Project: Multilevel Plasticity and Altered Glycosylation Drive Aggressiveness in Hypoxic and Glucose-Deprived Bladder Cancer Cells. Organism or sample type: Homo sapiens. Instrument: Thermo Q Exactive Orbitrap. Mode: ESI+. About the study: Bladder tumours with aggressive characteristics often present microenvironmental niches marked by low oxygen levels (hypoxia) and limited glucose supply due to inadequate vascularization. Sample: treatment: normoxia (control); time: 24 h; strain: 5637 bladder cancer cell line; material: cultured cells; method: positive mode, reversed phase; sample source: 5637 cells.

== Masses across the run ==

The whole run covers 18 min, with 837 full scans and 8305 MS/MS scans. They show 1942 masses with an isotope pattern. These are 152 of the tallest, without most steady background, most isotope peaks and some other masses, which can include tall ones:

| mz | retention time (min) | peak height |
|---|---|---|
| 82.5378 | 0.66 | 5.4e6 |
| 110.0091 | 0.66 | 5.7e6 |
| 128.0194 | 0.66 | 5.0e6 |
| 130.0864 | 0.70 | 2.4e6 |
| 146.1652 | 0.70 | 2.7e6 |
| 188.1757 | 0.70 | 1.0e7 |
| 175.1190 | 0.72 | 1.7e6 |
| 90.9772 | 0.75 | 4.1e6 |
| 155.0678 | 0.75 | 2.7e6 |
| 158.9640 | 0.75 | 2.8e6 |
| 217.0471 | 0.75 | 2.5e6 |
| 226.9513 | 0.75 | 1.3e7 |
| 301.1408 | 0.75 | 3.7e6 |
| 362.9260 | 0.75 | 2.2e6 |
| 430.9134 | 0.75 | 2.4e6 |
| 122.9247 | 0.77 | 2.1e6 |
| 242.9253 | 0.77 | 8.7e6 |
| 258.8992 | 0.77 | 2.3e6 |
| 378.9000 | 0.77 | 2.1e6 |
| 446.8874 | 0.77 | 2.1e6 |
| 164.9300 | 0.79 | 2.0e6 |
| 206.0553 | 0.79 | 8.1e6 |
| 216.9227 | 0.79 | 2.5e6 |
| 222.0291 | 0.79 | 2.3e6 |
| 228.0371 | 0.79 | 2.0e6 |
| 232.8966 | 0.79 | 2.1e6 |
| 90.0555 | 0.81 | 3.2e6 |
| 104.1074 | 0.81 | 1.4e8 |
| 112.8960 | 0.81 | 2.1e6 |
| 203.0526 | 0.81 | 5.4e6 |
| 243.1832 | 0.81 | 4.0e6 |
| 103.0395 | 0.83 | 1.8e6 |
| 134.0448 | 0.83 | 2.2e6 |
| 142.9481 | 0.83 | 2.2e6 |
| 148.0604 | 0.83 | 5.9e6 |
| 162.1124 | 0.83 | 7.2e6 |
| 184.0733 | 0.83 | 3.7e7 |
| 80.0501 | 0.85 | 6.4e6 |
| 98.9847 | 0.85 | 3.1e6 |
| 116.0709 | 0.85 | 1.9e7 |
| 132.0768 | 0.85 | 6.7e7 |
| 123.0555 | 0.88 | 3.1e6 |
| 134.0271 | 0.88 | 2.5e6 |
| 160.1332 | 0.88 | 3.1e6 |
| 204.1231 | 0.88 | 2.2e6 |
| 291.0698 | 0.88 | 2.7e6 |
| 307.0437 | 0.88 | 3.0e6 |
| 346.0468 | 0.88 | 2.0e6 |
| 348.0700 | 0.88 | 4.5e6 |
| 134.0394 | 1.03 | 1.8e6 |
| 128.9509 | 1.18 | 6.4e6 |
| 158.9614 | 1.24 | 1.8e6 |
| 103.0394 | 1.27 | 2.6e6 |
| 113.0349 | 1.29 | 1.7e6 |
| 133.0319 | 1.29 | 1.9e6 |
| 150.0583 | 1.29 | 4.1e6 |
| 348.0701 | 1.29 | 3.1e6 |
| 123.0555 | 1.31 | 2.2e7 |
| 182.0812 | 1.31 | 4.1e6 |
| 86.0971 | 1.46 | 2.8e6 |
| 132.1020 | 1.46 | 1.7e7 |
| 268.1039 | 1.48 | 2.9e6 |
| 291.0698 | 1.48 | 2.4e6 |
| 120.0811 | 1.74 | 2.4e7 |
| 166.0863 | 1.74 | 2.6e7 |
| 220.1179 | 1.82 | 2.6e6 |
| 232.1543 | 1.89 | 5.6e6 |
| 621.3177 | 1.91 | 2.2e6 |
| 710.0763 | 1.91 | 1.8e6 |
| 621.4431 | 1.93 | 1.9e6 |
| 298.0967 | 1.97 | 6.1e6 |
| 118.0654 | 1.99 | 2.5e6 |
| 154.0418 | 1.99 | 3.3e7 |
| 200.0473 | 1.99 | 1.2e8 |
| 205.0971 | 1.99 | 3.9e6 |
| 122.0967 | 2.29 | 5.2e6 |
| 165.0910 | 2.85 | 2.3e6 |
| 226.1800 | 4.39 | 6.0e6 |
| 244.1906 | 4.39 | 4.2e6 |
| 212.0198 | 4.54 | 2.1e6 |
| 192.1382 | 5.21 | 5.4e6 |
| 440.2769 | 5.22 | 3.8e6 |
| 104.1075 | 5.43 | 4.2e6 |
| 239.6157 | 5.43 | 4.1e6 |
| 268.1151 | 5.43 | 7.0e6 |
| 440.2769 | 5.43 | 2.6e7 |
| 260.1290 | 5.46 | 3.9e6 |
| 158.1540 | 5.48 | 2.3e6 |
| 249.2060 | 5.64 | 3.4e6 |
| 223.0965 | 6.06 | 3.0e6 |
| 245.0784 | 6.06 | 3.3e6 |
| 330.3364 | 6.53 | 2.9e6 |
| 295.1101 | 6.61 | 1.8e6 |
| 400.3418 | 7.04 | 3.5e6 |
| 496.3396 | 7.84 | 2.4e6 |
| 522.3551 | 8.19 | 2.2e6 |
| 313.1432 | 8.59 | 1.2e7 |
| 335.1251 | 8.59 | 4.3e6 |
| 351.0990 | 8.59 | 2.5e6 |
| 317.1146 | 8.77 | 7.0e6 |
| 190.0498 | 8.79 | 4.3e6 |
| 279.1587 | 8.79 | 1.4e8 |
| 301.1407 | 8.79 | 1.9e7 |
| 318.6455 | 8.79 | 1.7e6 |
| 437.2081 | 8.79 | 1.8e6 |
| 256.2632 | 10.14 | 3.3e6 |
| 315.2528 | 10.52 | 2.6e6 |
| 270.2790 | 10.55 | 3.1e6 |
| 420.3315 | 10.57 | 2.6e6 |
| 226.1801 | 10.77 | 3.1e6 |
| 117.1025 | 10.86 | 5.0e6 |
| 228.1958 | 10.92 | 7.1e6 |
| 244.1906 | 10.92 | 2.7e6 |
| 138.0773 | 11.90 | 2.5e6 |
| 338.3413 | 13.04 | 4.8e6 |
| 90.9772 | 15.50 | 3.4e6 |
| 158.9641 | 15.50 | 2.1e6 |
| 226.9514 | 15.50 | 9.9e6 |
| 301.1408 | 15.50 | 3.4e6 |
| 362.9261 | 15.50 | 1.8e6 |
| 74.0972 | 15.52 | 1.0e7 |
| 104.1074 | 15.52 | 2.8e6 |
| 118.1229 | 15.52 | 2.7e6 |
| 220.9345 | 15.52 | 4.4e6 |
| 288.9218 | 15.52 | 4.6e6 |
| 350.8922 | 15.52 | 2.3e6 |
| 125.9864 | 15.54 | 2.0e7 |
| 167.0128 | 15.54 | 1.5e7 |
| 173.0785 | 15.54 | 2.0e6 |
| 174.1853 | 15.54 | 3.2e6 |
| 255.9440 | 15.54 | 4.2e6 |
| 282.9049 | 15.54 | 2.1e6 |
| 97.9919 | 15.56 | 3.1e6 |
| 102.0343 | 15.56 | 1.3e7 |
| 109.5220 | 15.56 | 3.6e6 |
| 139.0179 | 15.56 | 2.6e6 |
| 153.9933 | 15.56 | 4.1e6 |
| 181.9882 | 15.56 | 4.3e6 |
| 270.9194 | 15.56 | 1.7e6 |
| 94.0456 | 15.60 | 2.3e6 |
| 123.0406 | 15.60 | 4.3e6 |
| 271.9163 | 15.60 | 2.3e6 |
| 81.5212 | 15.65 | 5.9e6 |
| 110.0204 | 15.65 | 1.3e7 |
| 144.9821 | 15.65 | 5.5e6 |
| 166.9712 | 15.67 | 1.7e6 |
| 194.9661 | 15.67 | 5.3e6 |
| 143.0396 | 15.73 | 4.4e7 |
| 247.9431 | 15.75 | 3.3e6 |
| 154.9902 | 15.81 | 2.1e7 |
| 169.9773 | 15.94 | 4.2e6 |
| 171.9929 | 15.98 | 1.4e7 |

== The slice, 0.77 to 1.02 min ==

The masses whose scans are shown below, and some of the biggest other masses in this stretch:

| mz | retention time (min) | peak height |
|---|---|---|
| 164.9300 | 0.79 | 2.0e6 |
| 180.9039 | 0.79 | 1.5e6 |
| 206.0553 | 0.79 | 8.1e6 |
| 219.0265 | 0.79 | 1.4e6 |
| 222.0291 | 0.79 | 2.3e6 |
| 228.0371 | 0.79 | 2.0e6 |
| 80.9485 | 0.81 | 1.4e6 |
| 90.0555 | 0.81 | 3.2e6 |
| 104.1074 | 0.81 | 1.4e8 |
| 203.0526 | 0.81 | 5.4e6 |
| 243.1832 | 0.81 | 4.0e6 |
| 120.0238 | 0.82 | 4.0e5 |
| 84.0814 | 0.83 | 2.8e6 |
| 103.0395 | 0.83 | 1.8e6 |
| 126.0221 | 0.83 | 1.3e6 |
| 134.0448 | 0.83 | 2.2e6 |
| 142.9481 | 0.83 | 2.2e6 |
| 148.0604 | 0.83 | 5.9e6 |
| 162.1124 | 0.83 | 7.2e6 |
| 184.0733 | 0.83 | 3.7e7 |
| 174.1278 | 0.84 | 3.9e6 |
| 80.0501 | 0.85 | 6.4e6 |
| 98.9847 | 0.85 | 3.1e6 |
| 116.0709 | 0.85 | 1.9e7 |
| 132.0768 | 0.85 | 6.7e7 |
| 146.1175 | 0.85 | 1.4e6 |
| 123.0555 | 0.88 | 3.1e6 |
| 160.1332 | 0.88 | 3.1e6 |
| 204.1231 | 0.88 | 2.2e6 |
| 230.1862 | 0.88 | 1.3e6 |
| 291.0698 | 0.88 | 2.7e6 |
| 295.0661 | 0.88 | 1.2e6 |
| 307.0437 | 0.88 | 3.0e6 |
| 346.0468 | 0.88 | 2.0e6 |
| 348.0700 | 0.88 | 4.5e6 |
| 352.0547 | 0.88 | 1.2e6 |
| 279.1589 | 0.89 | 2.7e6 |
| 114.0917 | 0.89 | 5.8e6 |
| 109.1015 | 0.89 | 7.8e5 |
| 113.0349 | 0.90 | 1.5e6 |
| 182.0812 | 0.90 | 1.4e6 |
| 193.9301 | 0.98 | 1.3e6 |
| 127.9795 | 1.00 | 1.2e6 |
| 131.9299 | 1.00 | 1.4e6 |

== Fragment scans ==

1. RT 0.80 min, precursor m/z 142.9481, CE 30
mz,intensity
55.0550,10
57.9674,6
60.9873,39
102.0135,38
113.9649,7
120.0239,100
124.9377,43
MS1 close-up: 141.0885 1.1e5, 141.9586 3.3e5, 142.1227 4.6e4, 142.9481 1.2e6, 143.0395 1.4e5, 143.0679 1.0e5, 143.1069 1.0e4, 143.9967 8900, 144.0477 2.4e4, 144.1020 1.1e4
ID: Neutral losses: H2O to 124.9377. Formula: undetermined. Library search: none.

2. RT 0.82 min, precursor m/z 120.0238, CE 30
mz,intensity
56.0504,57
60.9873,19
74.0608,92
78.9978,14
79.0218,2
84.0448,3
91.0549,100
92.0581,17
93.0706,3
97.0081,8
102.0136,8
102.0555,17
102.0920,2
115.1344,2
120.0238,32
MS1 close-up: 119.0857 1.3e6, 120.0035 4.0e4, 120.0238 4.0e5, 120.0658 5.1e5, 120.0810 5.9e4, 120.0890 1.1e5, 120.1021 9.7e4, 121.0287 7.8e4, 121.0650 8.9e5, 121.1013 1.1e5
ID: Fragments with one fitting formula: 56.0504 C3H6N+. Formula: undetermined. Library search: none. The spectrum may be mixed.

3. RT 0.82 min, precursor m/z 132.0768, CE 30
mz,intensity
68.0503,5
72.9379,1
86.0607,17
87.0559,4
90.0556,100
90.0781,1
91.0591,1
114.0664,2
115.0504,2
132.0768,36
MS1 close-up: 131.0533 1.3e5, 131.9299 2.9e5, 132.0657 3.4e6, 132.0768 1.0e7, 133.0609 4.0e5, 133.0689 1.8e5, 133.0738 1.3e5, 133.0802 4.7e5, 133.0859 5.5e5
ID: [M+H]+ of C4H9N3O2, probably Creatine, CN(CC(=O)O)C(=N)N. Confidence 0.86. Class: Carboxylic acids and derivatives.
Chance of each structure for C4H9N3O2 [M+H]+: Creatine, CN(CC(=O)O)C(=N)N (86%); other (14%)
Annotated peaks: m/z 132.0768 C4H10N3O2+ precursor; m/z 90.0556 C3H8NO2+ (CH2N2 lost); m/z 87.0559 C3H7N2O+ (CH3NO lost)

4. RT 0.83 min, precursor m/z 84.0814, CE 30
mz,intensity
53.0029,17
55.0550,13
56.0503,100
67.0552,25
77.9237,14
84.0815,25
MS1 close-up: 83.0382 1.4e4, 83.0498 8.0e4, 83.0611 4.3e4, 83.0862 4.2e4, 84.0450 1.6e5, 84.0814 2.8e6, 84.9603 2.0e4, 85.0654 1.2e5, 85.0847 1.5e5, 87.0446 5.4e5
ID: Neutral losses: NH3 to 67.0552, C2H4 to 56.0503. Fragments with one fitting formula: 67.0552 C5H7+, 56.0503 C3H6N+, 55.0550 C4H7+. Formula: undetermined. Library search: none.

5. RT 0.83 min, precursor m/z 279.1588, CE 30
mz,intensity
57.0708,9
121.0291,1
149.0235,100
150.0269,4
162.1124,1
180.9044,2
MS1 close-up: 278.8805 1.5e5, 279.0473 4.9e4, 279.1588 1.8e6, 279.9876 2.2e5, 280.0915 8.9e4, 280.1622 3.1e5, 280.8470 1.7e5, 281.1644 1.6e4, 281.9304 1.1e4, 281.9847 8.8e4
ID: [M+H]+ of C16H22O4; a weak lead is Dibutyl phthalate, CCCCOC(=O)c1ccccc1C(=O)OCCCC or something close to it. Confidence 0.68. Class: Benzene and substituted derivatives.
Annotated peaks: m/z 149.0235 C8H5O3+; m/z 57.0708 C4H9+

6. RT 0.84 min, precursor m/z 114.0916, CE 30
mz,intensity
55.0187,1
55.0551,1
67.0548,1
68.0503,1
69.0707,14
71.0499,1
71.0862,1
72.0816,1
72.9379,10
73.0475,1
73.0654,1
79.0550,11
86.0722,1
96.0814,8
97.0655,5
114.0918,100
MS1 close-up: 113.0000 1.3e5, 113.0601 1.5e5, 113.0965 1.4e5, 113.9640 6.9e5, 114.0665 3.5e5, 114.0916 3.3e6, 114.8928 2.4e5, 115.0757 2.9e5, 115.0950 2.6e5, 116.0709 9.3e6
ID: Tentatively Caprolactam, OC1=NCCCCC1 (C6H11NO, [M+H]+). Confidence 0.66.
Chance of each structure: Caprolactam, OC1=NCCCCC1 as [M+H]+ (66%); Aminocaproic acid, NCCCCCC(=O)O as [M+H-H2O]+ (4%); other (30%)
Annotated peaks: m/z 114.0918 C6H12NO+ precursor; m/z 97.0655 C6H9O+ (NH3 lost); m/z 96.0814 C6H10N+ (H2O lost); m/z 79.0550 C6H7+ (H2O + NH3 lost); m/z 73.0654 C4H9O+ (C2H3N lost); m/z 72.0816 C4H10N+ (C2H2O lost); m/z 71.0862 C5H11+ (HNCO lost); m/z 69.0707 C5H9+ (CH3NO lost); m/z 68.0503 C4H6N+ (C2H6O lost); m/z 67.0548 C5H7+ (CH5NO lost); m/z 55.0551 C4H7+ (C2H5NO lost)

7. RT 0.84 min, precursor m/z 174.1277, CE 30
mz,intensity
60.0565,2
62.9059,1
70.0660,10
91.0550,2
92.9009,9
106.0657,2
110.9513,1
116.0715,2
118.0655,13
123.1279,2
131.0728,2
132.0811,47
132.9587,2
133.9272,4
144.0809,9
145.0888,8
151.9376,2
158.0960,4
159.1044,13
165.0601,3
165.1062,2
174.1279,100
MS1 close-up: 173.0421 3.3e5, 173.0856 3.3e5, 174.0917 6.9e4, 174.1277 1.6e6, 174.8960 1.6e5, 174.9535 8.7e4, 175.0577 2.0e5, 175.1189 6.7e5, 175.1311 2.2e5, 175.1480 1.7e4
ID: [M+H]+ of C12H15N, probably 2,2,4-Trimethyl-1,2-dihydroquinoline, CC1=CC(C)(C)Nc2ccccc21. Confidence 0.85. Class: Quinolines and derivatives.
Chance of each structure for C12H15N [M+H]+: 2,2,4-Trimethyl-1,2-dihydroquinoline, CC1=CC(C)(C)Nc2ccccc21 (85%); other (15%)
Annotated peaks: m/z 174.1279 C12H16N+ precursor; m/z 159.1044 C11H13N+•; m/z 145.0888 C10H11N+•; m/z 144.0809 C10H10N+ (C2H6 lost); m/z 132.0811 C9H10N+ (C3H6 lost); m/z 118.0655 C8H8N+ (C4H8 lost); m/z 106.0657 C7H8N+ (C5H8 lost); m/z 70.0660 C4H8N+

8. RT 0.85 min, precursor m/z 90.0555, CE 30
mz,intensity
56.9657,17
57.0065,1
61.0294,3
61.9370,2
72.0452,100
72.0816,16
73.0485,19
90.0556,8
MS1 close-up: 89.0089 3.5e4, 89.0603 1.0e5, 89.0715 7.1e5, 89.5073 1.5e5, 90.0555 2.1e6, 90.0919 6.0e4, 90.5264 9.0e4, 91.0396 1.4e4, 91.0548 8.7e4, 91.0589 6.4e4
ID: Appears at about the same time as scan 3, whose fragments include this mass, so it may be a piece broken off in the ion source. Going by this scan only: Likely formula C3H7NO2 ([M+H]+, ion C3H8NO2+). Confidence 0.84.
Chance of each structure for C3H7NO2 [M+H]+: Alanine, CC(N)C(=O)O (22%); 1-amino-1-hydroxypropan-2-one, CC(=O)C(N)O (4%); other (74%)
Annotated peaks: m/z 90.0556 C3H8NO2+ precursor; m/z 72.0452 C3H6NO+ (H2O lost)

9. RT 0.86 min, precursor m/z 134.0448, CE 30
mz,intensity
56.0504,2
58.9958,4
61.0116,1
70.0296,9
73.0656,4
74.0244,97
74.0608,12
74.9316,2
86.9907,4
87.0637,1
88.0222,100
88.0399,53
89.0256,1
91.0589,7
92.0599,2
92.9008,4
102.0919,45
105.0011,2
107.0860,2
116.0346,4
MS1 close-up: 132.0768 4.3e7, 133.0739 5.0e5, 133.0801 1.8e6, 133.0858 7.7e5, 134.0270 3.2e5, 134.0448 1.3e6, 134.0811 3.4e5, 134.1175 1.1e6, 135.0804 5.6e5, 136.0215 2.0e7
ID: [M+H]+ of C4H7NO4, probably Aspartic acid, NC(CC(=O)O)C(=O)O. Confidence 0.83. Class: Carboxylic acids and derivatives. The spectrum may be mixed.
Chance of each structure for C4H7NO4 [M+H]+: Aspartic acid, NC(CC(=O)O)C(=O)O (83%); 4,4-dihydroxyazetidine-2-carboxylic acid, O=C(O)C1CC(O)(O)N1 (5%); other (12%)
Annotated peaks: m/z 88.0399 C3H6NO2+ (CH2O2 lost); m/z 74.0244 C2H4NO2+ (C2H4O2 lost); m/z 70.0296 C3H4NO+ (CH2O2 + H2O lost)

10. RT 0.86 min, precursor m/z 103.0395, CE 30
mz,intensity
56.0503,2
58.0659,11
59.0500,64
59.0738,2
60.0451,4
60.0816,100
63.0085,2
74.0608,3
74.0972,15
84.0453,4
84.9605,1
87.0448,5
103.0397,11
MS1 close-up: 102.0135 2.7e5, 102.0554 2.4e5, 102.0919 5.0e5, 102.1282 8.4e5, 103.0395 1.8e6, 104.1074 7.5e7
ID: Likely formula C4H6O3 ([M+H]+, ion C4H7O3+).

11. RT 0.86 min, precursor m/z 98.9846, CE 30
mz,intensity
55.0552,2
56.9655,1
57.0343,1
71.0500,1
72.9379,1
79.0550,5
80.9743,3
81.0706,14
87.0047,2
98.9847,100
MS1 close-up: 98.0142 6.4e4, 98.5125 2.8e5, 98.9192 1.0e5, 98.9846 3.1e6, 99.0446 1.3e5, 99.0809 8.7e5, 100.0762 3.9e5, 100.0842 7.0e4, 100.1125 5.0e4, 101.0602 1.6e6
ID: Neutral losses: H2O to 80.9743. Formula: undetermined. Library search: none.

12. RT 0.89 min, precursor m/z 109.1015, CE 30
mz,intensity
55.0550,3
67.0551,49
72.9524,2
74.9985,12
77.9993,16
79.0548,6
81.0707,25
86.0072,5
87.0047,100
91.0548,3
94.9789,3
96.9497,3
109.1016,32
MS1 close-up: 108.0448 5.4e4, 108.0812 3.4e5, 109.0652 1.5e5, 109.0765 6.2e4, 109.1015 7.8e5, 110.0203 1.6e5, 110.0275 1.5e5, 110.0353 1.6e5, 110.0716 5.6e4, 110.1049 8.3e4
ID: Composition C8H13+; not identified further. A better scan would help confirm this. Much of the strong signal is not assigned to this ion.

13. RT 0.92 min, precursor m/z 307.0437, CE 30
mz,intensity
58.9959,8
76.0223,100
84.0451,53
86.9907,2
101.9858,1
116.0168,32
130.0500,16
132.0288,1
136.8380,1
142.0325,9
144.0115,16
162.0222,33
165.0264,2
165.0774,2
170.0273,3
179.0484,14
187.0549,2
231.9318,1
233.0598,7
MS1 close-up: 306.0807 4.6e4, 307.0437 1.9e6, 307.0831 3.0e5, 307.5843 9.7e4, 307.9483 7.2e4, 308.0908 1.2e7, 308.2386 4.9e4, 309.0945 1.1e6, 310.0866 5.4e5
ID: Fragments with one fitting formula: 130.0500 C5H8NO3+, 84.0451 C4H6NO+. Formula: undetermined. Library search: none.

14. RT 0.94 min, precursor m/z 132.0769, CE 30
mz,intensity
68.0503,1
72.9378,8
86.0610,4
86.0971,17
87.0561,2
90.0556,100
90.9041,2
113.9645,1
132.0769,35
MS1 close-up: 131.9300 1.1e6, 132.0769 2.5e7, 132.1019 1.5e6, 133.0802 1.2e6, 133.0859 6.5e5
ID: [M+H]+ of C4H9N3O2, probably Creatine, CN(CC(=O)O)C(=N)N. Confidence 0.88. Class: Carboxylic acids and derivatives.
Chance of each structure for C4H9N3O2 [M+H]+: Creatine, CN(CC(=O)O)C(=N)N (88%); other (12%)
Annotated peaks: m/z 132.0769 C4H10N3O2+ precursor; m/z 90.0556 C3H8NO2+ (CH2N2 lost)

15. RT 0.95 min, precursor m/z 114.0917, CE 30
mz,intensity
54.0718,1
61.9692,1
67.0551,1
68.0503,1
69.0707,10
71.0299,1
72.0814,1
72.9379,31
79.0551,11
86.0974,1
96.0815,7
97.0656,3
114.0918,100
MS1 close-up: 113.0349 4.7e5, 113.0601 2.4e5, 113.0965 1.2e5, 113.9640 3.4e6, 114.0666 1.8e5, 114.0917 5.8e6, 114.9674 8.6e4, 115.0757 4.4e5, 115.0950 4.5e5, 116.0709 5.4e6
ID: Tentatively Caprolactam, OC1=NCCCCC1 (C6H11NO, [M+H]+).

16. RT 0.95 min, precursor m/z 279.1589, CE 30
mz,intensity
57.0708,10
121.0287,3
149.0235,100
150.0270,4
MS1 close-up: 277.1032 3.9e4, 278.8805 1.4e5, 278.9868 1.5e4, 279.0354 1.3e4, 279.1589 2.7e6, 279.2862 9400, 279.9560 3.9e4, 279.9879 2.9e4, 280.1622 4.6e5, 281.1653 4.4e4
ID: [M+H]+ of C16H22O4; a weak lead is Dibutyl phthalate, CCCCOC(=O)c1ccccc1C(=O)OCCCC or something close to it. Confidence 0.68. Class: Benzene and substituted derivatives.
Annotated peaks: m/z 149.0235 C8H5O3+; m/z 57.0708 C4H9+

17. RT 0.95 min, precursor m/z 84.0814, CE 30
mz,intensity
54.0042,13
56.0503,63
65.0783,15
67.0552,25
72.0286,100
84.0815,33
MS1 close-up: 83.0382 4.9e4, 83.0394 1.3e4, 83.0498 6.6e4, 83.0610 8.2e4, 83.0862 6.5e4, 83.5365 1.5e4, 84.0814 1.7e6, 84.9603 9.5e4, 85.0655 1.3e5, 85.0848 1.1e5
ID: Neutral losses: NH3 to 67.0552, C2H4 to 56.0503. Fragments with one fitting formula: 67.0552 C5H7+, 56.0503 C3H6N+. Formula: undetermined. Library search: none.

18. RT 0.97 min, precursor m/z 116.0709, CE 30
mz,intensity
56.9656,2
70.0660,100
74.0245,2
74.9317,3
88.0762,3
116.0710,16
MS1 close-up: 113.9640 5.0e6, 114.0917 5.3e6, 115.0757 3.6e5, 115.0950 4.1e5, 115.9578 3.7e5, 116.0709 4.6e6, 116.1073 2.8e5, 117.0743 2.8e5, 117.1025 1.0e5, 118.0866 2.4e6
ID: [M+H]+ of C5H9NO2, probably Proline, O=C(O)C1CCCN1. Confidence 0.78. Class: Carboxylic acids and derivatives.
Chance of each structure for C5H9NO2 [M+H]+: Proline, O=C(O)C1CCCN1 (78%); other (22%)
Annotated peaks: m/z 116.0710 C5H10NO2+ precursor; m/z 70.0660 C4H8N+ pyrrolinium (proline/pyrrolidine immonium)

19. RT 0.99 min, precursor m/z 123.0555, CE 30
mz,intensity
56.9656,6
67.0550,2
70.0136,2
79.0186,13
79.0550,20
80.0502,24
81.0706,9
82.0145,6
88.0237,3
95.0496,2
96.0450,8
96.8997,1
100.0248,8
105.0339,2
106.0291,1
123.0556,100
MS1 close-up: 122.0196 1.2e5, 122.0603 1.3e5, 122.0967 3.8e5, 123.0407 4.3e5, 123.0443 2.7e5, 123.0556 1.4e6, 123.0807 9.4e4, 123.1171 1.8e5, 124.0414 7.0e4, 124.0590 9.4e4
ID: Nicotinamide, NC(=O)c1cccnc1; C6H6N2O, [M+H]+. No standard was run.

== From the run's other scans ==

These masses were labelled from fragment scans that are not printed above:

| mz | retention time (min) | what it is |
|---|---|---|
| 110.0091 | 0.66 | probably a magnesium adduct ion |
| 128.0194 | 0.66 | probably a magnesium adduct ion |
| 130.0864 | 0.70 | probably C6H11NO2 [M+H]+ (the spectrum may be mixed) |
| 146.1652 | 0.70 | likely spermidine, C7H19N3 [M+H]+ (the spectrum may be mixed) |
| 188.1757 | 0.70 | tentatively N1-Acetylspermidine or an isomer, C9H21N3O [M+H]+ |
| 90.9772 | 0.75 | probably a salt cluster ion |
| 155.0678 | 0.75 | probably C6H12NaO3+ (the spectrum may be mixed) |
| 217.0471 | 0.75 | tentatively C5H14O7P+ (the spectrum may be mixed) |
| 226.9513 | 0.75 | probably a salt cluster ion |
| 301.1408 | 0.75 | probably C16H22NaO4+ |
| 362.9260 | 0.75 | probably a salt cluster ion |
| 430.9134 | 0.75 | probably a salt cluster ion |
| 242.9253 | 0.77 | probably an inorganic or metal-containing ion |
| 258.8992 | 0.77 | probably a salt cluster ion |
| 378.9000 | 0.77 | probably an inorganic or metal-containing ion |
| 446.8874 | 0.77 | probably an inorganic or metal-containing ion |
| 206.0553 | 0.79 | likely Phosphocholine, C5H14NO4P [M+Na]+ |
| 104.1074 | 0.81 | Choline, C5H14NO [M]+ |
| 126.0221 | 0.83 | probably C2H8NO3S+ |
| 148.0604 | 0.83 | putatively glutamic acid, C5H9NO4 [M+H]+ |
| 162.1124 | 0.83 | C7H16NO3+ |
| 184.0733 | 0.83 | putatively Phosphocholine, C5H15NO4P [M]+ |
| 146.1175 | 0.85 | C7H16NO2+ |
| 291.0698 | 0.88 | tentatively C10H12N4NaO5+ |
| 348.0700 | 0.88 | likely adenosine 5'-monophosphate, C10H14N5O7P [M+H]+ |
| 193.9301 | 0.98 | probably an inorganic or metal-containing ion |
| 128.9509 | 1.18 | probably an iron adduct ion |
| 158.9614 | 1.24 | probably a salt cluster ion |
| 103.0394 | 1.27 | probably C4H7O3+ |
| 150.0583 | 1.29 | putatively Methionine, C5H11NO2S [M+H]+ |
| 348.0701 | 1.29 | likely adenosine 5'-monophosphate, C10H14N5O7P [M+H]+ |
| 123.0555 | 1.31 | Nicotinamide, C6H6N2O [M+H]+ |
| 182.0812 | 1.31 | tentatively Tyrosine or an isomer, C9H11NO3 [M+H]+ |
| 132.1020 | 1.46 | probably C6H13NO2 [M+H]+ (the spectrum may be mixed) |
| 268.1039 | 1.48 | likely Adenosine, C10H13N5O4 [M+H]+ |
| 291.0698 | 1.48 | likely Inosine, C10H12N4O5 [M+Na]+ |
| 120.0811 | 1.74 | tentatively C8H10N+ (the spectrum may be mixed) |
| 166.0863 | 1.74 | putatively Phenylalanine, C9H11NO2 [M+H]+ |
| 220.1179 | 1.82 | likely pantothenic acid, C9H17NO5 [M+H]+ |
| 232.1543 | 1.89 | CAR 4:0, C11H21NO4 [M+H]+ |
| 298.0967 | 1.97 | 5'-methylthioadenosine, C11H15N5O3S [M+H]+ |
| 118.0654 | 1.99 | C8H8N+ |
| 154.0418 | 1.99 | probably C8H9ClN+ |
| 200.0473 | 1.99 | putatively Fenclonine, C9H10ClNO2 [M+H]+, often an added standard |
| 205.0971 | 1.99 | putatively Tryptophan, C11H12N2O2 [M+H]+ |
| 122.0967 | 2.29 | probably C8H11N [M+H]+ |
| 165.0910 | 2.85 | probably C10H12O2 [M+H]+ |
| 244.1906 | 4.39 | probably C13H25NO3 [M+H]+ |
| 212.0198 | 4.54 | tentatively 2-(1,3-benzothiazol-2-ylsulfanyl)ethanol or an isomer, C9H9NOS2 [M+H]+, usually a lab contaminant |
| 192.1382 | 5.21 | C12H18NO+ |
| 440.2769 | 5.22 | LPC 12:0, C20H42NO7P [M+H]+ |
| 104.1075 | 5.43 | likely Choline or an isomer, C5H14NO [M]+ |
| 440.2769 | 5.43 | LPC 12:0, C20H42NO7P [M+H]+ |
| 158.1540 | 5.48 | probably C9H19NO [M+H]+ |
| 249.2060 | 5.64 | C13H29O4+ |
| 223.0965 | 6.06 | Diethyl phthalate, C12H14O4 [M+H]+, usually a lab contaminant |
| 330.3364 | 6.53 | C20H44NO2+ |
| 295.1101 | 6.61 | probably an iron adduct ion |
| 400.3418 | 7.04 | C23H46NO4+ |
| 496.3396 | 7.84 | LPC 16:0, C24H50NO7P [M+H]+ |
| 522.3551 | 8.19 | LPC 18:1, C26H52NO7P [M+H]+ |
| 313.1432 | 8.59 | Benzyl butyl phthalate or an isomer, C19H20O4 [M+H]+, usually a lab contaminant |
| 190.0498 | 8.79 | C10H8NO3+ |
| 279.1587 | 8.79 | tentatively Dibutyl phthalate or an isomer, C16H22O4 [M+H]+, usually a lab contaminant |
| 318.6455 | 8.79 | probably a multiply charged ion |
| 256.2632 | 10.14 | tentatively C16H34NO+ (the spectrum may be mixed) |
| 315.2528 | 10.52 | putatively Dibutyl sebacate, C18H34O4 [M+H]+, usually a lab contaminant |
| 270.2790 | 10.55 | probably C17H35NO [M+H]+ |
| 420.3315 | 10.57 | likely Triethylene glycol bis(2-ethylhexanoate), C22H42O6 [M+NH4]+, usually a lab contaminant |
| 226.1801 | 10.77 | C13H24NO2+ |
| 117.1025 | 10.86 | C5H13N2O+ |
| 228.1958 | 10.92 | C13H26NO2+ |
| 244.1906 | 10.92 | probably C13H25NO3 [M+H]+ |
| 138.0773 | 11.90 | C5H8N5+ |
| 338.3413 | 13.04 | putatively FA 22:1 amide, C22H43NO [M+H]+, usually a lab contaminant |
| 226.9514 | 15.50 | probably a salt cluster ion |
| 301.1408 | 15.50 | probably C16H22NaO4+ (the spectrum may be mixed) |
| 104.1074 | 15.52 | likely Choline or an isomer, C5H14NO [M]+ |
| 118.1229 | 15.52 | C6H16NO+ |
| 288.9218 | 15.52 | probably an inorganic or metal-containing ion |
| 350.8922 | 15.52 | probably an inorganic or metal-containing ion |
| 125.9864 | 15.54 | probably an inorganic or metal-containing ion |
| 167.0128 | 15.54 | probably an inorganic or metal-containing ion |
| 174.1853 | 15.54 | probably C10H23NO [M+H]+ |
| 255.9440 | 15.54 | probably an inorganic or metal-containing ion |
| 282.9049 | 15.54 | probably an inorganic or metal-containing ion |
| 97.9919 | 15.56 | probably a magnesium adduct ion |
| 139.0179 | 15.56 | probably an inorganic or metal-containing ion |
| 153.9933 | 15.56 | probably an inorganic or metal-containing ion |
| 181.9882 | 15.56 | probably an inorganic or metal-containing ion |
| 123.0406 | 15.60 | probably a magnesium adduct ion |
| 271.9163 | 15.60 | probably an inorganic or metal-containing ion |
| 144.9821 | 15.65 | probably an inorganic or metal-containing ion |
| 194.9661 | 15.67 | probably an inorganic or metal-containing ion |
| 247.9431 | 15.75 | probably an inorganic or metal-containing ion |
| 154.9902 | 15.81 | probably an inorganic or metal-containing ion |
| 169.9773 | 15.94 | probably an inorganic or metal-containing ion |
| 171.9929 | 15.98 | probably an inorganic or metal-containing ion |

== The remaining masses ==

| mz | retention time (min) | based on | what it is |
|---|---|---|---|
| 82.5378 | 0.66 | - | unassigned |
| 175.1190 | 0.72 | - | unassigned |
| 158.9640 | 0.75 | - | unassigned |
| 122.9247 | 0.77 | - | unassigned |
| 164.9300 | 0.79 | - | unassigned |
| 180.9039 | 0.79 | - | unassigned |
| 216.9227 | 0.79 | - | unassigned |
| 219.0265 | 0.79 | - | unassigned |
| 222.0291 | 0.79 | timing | probably [M+K]+ of the molecule that gives 206.0553 (likely Phosphocholine) |
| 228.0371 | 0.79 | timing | probably [M+2Na-H]+ of the molecule that gives 206.0553 (likely Phosphocholine) |
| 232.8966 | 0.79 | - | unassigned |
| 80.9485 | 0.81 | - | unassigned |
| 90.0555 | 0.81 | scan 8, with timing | C3H8NO2+, probably an in-source fragment of the molecule that gives 132.0768 (likely Creatine) |
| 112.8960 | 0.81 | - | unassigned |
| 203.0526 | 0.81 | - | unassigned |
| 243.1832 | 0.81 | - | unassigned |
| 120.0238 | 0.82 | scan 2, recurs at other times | unassigned (perhaps background, or a peak's tail) |
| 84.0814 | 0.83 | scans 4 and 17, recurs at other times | unassigned (perhaps background, or a peak's tail) |
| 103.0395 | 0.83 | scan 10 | probably C4H6O3 [M+H]+ |
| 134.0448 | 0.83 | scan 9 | likely Aspartic acid, C4H7NO4 [M+H]+ (the spectrum may be mixed) |
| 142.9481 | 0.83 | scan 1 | unassigned |
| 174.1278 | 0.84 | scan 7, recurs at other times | likely 2,2,4-Trimethyl-1,2-dihydroquinoline, C12H15N [M+H]+, usually a lab contaminant (perhaps background, or a peak's tail) |
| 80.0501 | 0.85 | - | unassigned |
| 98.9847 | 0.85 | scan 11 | unassigned |
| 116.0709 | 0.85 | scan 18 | likely Proline, C5H9NO2 [M+H]+ |
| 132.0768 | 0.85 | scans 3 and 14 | likely Creatine, C4H9N3O2 [M+H]+ |
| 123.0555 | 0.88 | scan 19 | likely Nicotinamide, C6H6N2O [M+H]+ |
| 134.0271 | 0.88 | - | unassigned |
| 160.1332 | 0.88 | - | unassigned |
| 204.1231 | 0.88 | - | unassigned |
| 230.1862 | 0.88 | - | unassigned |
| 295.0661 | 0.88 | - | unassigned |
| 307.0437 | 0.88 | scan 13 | unassigned |
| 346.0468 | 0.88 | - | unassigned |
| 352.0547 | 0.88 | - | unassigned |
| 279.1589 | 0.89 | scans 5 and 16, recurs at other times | tentatively Dibutyl phthalate or an isomer, C16H22O4 [M+H]+, usually a lab contaminant (perhaps background, or a peak's tail) |
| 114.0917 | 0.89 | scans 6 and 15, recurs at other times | tentatively Caprolactam, C6H11NO [M+H]+, usually a lab contaminant (perhaps background, or a peak's tail) |
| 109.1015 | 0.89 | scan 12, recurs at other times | probably C8H13+ (the spectrum may be mixed) (perhaps background, or a peak's tail) |
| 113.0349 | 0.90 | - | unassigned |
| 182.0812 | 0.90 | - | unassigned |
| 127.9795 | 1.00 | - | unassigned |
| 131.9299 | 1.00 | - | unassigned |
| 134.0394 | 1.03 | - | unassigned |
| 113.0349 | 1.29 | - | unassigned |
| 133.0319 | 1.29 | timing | probably [M+H-NH3]+ of the molecule that gives 150.0583 (putatively Methionine) |
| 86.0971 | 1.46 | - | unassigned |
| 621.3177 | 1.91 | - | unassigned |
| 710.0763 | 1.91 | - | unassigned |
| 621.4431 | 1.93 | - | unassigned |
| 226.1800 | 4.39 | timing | probably [M+H-H2O]+ of the molecule that gives 244.1906 (C13H25NO3) |
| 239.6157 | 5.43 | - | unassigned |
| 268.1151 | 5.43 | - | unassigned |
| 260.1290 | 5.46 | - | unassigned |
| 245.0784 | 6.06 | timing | probably [M+Na]+ of the molecule that gives 223.0965 (Diethyl phthalate), usually a lab contaminant |
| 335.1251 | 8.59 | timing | probably [M+Na]+ of the molecule that gives 313.1432 (Benzyl butyl phthalate or an isomer), usually a lab contaminant |
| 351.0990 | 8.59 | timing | probably [M+K]+ of the molecule that gives 313.1432 (Benzyl butyl phthalate or an isomer), usually a lab contaminant |
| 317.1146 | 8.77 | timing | probably [M+K]+ of the molecule that gives 279.1587 (tentatively Dibutyl phthalate or an isomer), usually a lab contaminant |
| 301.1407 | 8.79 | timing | probably [M+Na]+ of the molecule that gives 279.1587 (tentatively Dibutyl phthalate or an isomer), usually a lab contaminant |
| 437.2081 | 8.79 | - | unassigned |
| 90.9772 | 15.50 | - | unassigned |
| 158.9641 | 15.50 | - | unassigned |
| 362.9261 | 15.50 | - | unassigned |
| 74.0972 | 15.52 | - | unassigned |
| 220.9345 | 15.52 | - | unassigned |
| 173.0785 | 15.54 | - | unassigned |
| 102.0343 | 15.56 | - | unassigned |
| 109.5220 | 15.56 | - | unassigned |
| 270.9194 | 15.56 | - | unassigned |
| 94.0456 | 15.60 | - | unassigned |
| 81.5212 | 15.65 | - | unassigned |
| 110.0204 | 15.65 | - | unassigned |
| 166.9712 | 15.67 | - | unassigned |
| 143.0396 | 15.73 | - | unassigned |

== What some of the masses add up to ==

- At 0.79 min, 3 masses probably come from one molecule, likely Phosphocholine (C5H14NO4P): 206.0553 [M+Na]+, 222.0291 [M+K]+ and 228.0371 [M+2Na-H]+.
- At 0.85 min, 2 masses probably come from one molecule, likely Creatine (C4H9N3O2): 132.0768 [M+H]+ and 90.0555 fragment.
- At 1.29 min, 2 masses probably come from one molecule, putatively Methionine (C5H11NO2S): 150.0583 [M+H]+ and 133.0319 [M+H-NH3]+.
- At 4.39 min, 2 masses probably come from one molecule, C13H25NO3: 244.1906 [M+H]+ and 226.1800 [M+H-H2O]+.
- At 6.06 min, 2 masses probably come from one molecule, Diethyl phthalate (C12H14O4), usually a lab contaminant: 223.0965 [M+H]+ and 245.0784 [M+Na]+.
- At 8.59 min, 3 masses probably come from one molecule, Benzyl butyl phthalate or an isomer (C19H20O4), usually a lab contaminant: 313.1432 [M+H]+, 335.1251 [M+Na]+ and 351.0990 [M+K]+.
- At 8.79 min, 3 masses probably come from one molecule, tentatively Dibutyl phthalate or an isomer (C16H22O4), usually a lab contaminant: 279.1587 [M+H]+, 301.1407 [M+Na]+ and 317.1146 [M+K]+.